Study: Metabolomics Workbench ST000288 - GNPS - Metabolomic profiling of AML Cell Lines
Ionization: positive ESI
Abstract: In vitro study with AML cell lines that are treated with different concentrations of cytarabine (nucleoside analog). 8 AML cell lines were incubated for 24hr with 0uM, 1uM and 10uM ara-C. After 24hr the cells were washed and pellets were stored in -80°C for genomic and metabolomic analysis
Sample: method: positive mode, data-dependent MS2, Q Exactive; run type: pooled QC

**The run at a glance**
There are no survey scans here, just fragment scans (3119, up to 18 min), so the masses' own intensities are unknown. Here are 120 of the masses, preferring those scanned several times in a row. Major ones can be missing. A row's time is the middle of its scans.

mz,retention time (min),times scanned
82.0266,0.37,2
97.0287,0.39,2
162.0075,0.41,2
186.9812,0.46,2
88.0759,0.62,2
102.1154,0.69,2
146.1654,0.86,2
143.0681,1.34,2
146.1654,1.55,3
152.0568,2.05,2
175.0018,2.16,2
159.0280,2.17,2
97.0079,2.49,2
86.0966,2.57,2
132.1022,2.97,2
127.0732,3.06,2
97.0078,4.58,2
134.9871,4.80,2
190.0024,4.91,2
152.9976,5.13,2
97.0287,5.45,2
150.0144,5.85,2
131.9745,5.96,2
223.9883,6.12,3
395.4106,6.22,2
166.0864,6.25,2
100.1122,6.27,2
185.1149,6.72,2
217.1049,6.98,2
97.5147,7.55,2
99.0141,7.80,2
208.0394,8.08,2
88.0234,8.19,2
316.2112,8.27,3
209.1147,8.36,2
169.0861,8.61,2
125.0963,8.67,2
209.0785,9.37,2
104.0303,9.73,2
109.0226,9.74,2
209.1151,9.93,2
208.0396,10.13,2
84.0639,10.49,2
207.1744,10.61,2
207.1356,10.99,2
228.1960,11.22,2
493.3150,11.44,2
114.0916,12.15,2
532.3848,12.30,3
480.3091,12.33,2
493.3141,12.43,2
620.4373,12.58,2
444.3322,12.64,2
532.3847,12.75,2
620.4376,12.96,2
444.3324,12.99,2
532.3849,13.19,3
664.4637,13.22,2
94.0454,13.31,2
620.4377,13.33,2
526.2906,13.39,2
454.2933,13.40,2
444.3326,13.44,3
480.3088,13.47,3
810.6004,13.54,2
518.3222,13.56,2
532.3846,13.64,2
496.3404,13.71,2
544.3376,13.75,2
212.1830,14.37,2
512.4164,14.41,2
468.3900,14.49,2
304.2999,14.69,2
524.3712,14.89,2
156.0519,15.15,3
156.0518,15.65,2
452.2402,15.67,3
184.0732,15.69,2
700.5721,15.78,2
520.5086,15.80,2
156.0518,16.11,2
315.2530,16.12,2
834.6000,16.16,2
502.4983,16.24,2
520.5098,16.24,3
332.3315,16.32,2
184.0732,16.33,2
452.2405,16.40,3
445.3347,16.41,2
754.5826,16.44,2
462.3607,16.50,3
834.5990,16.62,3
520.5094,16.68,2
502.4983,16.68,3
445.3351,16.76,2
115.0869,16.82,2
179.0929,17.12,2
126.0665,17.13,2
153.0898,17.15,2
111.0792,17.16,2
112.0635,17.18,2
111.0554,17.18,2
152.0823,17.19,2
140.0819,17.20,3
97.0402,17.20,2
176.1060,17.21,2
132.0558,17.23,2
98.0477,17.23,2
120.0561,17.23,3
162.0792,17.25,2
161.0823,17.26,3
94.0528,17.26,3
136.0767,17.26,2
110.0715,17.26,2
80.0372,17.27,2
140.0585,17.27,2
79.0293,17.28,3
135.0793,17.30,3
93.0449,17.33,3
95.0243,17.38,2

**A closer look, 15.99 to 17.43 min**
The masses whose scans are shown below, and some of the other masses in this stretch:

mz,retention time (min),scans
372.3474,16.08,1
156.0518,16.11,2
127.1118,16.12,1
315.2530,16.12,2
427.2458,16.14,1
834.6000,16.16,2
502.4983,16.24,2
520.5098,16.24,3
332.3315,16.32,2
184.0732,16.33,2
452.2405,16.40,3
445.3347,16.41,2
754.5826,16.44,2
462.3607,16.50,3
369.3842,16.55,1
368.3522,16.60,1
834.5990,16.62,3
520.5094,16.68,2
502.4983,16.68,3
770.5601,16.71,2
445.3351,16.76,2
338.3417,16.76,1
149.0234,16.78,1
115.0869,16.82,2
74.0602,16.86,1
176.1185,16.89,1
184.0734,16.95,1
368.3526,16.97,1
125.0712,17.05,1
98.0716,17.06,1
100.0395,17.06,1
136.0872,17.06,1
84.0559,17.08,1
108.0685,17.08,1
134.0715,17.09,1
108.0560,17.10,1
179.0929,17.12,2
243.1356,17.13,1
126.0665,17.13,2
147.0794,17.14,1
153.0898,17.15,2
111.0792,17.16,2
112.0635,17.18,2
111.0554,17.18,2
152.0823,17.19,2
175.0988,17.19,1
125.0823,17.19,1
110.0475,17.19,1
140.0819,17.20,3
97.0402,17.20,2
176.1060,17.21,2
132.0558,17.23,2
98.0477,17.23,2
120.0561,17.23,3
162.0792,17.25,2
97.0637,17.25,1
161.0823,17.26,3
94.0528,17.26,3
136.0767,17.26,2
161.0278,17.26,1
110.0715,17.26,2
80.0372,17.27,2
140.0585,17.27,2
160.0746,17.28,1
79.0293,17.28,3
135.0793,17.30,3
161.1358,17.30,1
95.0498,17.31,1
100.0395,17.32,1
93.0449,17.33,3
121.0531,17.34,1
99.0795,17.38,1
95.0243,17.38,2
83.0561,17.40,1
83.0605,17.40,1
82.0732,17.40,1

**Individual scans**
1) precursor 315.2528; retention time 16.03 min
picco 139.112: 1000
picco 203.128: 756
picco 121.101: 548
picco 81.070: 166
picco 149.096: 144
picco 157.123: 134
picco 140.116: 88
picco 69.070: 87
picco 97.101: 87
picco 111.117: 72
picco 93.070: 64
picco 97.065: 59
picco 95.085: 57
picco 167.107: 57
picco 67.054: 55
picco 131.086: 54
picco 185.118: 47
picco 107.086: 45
Neutral formula C18H34O4 ([M+H]+); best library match Dibutyl sebacate, SMILES CCCCOC(=O)CCCCCCCCC(=O)OCCCC. A positional isomer or stereoisomer could give the same spectrum.
Peak assignments:
  203.128: C10H19O4+
  185.118: C10H17O3+
  167.107: C10H15O2+
  157.123: C9H17O2+ from *CCCCC(=O)OCCCC
  149.096: C10H13O+
  139.112: C9H15O+
  131.086: C10H11+
  121.101: C9H13+
  111.117: C8H15+
  107.086: C8H11+
  97.101: C7H13+
  97.065: C6H9O+
  95.085: C7H11+
  93.070: C7H9+
  81.070: C6H9+
  69.070: C5H9+
  67.054: C5H7+

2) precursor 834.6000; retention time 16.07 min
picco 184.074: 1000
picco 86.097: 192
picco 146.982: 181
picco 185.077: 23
Lipid PC 40:6 (C48H84NO8P, [M+H]+); chains and positions are not fixed.
Peak assignments:
  184.074: C5H15NO4P+
  86.097: C5H12N+

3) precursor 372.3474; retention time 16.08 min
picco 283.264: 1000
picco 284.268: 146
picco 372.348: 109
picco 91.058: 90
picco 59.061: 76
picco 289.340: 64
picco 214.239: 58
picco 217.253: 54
Ranked ion formulas (unconfirmed): C22H46NO3+ 0.17. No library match.

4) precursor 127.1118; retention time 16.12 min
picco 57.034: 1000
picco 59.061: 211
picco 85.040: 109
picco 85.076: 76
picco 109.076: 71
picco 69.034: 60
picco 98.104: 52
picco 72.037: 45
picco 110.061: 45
C8H15O+; most likely C8H14O as [M+H]+. No structure assigned.
Ranked candidates for C8H14O [M+H]+:
  octenal, CCCCCC=CC=O (23%)
  5-methylhept-4-en-3-one, CCC(=O)C=C(C)CC (7%)
  something else (70%)
Peak assignments:
  69.034: C4H5O+
  57.034: C3H5O+

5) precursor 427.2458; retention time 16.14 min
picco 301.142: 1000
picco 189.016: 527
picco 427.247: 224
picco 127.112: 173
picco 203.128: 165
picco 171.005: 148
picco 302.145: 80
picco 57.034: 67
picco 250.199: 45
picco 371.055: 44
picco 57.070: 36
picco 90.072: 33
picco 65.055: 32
C24H36NaO5+; most likely C24H36O5 as [M+Na]+. No structure assigned.
Ranked candidates for C24H36O5 [M+Na]+:
  2-O-octanoyl 1-O-octyl benzene-1,2-dicarboxylate, CCCCCCCCOC(=O)c1ccccc1C(=O)OC(=O)CCCCCCC (11%)
  CCCCC(CC)COC(=O)c1ccccc1C(=O)OCC(CC)CCC(C)=O (in silico) (6%)
  something else (83%)
Peak assignments:
  427.247: C24H36NaO5+ precursor
  301.142: C16H22NaO4+
  203.128: C10H19O4+
  189.016: C8H6NaO4+
  127.112: C8H15O+
  57.034: C3H5O+

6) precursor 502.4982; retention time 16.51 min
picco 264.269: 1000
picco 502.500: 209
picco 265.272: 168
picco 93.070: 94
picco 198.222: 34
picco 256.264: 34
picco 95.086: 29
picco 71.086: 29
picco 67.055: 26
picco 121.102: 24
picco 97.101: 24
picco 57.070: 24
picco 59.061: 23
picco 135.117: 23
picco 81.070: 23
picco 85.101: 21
Probably Cer 34:1;O2, C34H67NO3, as [M+H-2H2O]+.
Peak assignments:
  502.500: C34H64NO+ precursor
  264.269: C18H34N+
  93.070: C7H9+

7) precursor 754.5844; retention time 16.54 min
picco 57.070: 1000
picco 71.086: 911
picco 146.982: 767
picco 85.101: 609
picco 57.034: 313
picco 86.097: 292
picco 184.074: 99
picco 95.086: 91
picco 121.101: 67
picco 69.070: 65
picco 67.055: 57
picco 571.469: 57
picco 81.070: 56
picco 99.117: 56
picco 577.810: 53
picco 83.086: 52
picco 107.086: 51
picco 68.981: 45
No formula scored well. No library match.

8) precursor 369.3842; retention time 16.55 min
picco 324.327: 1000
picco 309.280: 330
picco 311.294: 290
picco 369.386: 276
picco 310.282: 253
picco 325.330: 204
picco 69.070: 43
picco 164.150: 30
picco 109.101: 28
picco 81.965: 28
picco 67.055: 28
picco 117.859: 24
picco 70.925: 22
C23H49N2O+; most likely C23H48N2O as [M+H]+. No structure assigned.

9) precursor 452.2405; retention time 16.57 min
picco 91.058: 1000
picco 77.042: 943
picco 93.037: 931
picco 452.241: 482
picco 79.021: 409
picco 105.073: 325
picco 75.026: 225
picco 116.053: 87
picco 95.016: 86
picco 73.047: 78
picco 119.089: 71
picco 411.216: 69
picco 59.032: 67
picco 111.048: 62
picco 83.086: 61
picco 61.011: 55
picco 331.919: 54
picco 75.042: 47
Ranked ion formulas (unconfirmed): C23H38N3O2S2+ 0.57. Top candidate: [M+H]+ of C23H37N3O2S2. If C23H38N3O2S2+: fragment formulas: 411.216 C21H35N2O2S2+, 119.089 C6H15S+, 116.053 C5H10NS+, 105.073 C5H13S+, 95.016 C2H7O2S+, 93.037 C3H9OS+, 91.058 C4H11S+, 83.086 C6H11+, 79.021 C2H7OS+, 77.042 C3H9S+, 75.026 C3H7S+, 61.011 C2H5S+. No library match.

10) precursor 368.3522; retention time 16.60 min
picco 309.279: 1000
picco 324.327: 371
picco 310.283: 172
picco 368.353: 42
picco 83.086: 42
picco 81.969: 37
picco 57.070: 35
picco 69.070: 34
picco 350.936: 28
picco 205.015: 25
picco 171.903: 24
C23H46NO2+; most likely C23H46NO2 as [M]+. No structure assigned.
Peak assignments:
  368.353: C23H46NO2+ precursor
  324.327: C21H42NO+
  309.279: C20H37O2+
  83.086: C6H11+

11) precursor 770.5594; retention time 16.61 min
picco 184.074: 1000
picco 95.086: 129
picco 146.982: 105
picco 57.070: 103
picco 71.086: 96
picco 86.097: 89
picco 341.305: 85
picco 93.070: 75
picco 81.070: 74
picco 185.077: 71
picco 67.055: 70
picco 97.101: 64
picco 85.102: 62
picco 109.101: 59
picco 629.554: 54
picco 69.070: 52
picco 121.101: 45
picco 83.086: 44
No formula scored well. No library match.

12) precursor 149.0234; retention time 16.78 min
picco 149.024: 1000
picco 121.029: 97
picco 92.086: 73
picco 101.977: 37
Composition C8H5O3+; not identified further.

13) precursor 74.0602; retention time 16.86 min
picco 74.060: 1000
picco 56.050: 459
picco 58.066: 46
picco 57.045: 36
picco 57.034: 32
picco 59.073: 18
C3H8NO+; most likely C3H7NO as [M+H]+. No structure assigned. A better scan would help confirm this.
Ranked candidates for C3H7NO [M+H]+:
  Aminoacetone, CC(=O)CN (46%)
  something else (54%)
Peak assignments:
  74.060: C3H8NO+ precursor
  57.034: C3H5O+
  56.050: C3H6N+

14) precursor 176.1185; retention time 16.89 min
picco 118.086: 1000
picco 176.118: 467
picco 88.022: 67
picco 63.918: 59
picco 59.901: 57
Ion formula probably C10H14N3+. Much of the strong signal is not assigned to this ion.

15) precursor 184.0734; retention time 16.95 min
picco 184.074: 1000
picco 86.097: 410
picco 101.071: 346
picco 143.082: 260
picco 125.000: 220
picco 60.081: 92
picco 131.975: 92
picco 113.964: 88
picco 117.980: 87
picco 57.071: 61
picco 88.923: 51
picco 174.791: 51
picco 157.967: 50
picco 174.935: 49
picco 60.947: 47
Composition C5H15NO4P+; not identified further.

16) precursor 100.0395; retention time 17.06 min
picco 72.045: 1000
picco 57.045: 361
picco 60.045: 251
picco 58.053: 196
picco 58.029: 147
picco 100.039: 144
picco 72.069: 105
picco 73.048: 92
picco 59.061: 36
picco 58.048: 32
C4H6NO2+; most likely C4H5NO2 as [M+H]+. No structure assigned.
Peak assignments:
  100.039: C4H6NO2+ precursor
  72.045: C3H6NO+
  58.029: C2H4NO+

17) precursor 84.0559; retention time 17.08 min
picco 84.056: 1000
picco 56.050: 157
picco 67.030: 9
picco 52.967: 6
C3H6N3+; most likely C3H5N3 as [M+H]+. No structure assigned.

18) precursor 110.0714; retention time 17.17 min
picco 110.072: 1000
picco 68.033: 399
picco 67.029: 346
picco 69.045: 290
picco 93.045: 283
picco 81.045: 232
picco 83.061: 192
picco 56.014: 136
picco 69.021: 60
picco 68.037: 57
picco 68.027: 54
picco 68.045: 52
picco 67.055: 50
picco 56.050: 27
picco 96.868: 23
Composition C5H8N3+; not identified further.
Peak assignments:
  110.072: C5H8N3+ precursor
  93.045: C5H5N2+
  83.061: C4H7N2+
  81.045: C4H5N2+
  69.045: C3H5N2+
  67.029: C3H3N2+
  56.050: C3H6N+

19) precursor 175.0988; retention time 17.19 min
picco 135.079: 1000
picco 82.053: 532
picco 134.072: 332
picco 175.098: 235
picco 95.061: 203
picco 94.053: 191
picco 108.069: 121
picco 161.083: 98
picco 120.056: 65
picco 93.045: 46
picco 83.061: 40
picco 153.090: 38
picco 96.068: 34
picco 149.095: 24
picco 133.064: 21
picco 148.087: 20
Ion formula probably C9H11N4+.
Peak assignments:
  175.098: C9H11N4+ precursor
  161.083: C8H9N4+
  135.079: C7H9N3+•
  134.072: C7H8N3+
  120.056: C6H6N3+
  108.069: C6H8N2+•
  95.061: C5H7N2+
  94.053: C5H6N2+•
  93.045: C5H5N2+
  83.061: C4H7N2+

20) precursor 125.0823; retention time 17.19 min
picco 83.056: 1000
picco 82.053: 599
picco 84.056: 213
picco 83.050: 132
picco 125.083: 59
C5H9N4+; most likely C5H8N4 as [M+H]+. No structure assigned.

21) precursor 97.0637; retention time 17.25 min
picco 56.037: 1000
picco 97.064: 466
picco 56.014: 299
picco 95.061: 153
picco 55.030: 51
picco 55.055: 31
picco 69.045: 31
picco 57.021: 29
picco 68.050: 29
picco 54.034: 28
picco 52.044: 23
No formula scored well. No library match.

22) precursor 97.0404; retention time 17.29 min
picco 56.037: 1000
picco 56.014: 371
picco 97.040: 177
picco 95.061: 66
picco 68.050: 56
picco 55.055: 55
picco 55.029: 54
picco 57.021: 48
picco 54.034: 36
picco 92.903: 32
No formula scored well. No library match.

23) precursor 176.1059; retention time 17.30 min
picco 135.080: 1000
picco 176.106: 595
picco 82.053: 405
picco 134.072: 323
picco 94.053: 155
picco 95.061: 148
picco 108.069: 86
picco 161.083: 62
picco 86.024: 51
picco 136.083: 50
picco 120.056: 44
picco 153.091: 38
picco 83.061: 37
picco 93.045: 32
No formula scored well. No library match.

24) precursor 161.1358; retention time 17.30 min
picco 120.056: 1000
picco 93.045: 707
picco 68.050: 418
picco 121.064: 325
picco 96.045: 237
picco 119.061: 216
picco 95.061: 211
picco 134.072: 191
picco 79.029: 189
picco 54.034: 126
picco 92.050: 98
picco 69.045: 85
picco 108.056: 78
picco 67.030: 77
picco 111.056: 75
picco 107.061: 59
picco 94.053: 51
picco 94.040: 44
No formula scored well. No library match.

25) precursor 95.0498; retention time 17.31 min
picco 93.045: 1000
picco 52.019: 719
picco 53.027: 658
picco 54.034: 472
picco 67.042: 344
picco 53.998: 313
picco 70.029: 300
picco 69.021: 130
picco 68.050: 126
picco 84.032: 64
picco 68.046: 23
No formula scored well. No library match.

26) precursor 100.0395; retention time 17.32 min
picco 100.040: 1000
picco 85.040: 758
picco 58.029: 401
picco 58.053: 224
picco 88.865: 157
Ion formula probably C4H6NO2+.

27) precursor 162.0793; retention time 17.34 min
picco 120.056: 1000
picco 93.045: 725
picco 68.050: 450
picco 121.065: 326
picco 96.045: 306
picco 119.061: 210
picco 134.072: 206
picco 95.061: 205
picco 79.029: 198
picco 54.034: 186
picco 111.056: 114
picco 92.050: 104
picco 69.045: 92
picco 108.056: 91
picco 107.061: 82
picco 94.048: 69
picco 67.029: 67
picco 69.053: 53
No formula scored well. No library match.

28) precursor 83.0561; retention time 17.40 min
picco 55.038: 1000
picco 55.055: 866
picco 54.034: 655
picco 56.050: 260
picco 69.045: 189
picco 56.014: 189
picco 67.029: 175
No formula scored well. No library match.

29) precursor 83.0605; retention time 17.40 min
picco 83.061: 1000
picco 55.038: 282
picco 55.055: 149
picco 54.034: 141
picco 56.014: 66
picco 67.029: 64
C4H7N2+; most likely C4H6N2 as [M+H]+. No structure assigned.

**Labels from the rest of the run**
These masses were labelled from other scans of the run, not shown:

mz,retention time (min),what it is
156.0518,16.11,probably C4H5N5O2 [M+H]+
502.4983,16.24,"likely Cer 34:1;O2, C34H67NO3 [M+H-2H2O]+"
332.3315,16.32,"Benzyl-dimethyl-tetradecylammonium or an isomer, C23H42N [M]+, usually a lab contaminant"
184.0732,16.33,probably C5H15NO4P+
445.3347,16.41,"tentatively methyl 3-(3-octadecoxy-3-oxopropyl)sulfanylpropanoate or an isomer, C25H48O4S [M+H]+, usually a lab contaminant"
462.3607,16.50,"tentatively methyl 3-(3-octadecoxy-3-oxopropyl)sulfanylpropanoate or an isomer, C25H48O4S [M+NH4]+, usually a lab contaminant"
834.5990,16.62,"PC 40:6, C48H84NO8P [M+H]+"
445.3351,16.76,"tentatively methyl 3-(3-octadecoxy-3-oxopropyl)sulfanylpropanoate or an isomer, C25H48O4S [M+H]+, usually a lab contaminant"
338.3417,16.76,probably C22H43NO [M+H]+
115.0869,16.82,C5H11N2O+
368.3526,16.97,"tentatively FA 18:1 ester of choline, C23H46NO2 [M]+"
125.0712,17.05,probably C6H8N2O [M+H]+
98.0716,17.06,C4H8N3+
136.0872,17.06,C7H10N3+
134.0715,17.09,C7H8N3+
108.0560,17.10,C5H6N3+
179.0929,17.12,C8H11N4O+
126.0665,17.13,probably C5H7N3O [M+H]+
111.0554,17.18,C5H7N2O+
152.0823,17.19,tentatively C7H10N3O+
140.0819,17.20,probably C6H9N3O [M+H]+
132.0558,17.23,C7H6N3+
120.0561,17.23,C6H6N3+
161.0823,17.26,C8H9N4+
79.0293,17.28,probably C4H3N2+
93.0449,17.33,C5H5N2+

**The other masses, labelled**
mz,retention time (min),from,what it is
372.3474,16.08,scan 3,unlabelled
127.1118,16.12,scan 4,probably C8H14O [M+H]+
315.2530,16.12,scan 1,"putatively Dibutyl sebacate, C18H34O4 [M+H]+, usually a lab contaminant"
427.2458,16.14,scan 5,probably C24H36O5 [M+Na]+
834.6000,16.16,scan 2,"PC 40:6, C48H84NO8P [M+H]+"
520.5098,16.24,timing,probably [M+H-H2O]+ of the molecule that gives 502.4983 (likely Cer 34:1;O2)
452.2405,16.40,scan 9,unlabelled
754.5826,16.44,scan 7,unlabelled
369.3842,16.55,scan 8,probably C23H48N2O [M+H]+
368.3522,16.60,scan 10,probably C23H46NO2 [M]+
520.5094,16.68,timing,probably [M+H-H2O]+ of the molecule that gives 502.4983 (likely Cer 34:1;O2)
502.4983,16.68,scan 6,"likely Cer 34:1;O2, C34H67NO3 [M+H-2H2O]+"
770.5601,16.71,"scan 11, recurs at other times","unlabelled (perhaps background, or a peak's tail)"
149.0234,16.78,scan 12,probably C8H5O3+
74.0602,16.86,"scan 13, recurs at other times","probably C3H7NO [M+H]+ (perhaps background, or a peak's tail)"
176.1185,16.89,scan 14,tentatively C10H14N3+ (the spectrum may be mixed)
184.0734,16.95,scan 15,probably C5H15NO4P+
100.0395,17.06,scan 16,probably C4H5NO2 [M+H]+
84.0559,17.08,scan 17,probably C3H5N3 [M+H]+
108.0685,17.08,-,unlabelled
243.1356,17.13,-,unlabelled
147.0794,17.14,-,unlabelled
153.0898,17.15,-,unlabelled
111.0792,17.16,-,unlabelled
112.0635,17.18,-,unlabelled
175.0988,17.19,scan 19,tentatively C9H11N4+
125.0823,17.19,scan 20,probably C5H8N4 [M+H]+
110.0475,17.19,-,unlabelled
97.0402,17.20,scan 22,unlabelled
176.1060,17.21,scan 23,unlabelled
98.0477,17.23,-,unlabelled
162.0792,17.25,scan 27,unlabelled
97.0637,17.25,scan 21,unlabelled
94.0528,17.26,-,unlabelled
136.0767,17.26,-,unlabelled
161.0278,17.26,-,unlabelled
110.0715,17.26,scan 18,C5H8N3+
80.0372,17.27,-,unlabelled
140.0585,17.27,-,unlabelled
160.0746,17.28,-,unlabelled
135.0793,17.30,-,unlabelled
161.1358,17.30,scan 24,unlabelled
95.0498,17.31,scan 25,unlabelled
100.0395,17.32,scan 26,tentatively C4H6NO2+
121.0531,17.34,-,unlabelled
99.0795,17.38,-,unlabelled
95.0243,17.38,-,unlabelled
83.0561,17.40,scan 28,unlabelled
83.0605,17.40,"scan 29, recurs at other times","probably C4H6N2 [M+H]+ (perhaps background, or a peak's tail)"
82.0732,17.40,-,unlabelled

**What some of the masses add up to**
- At 16.24 min, 2 masses probably come from one molecule, likely Cer 34:1;O2 (C34H67NO3): 502.4983 [M+H-2H2O]+ and 520.5098 [M+H-H2O]+.
- At 16.68 min, 2 masses probably come from one molecule, likely Cer 34:1;O2 (C34H67NO3): 502.4983 [M+H-2H2O]+ and 520.5094 [M+H-H2O]+.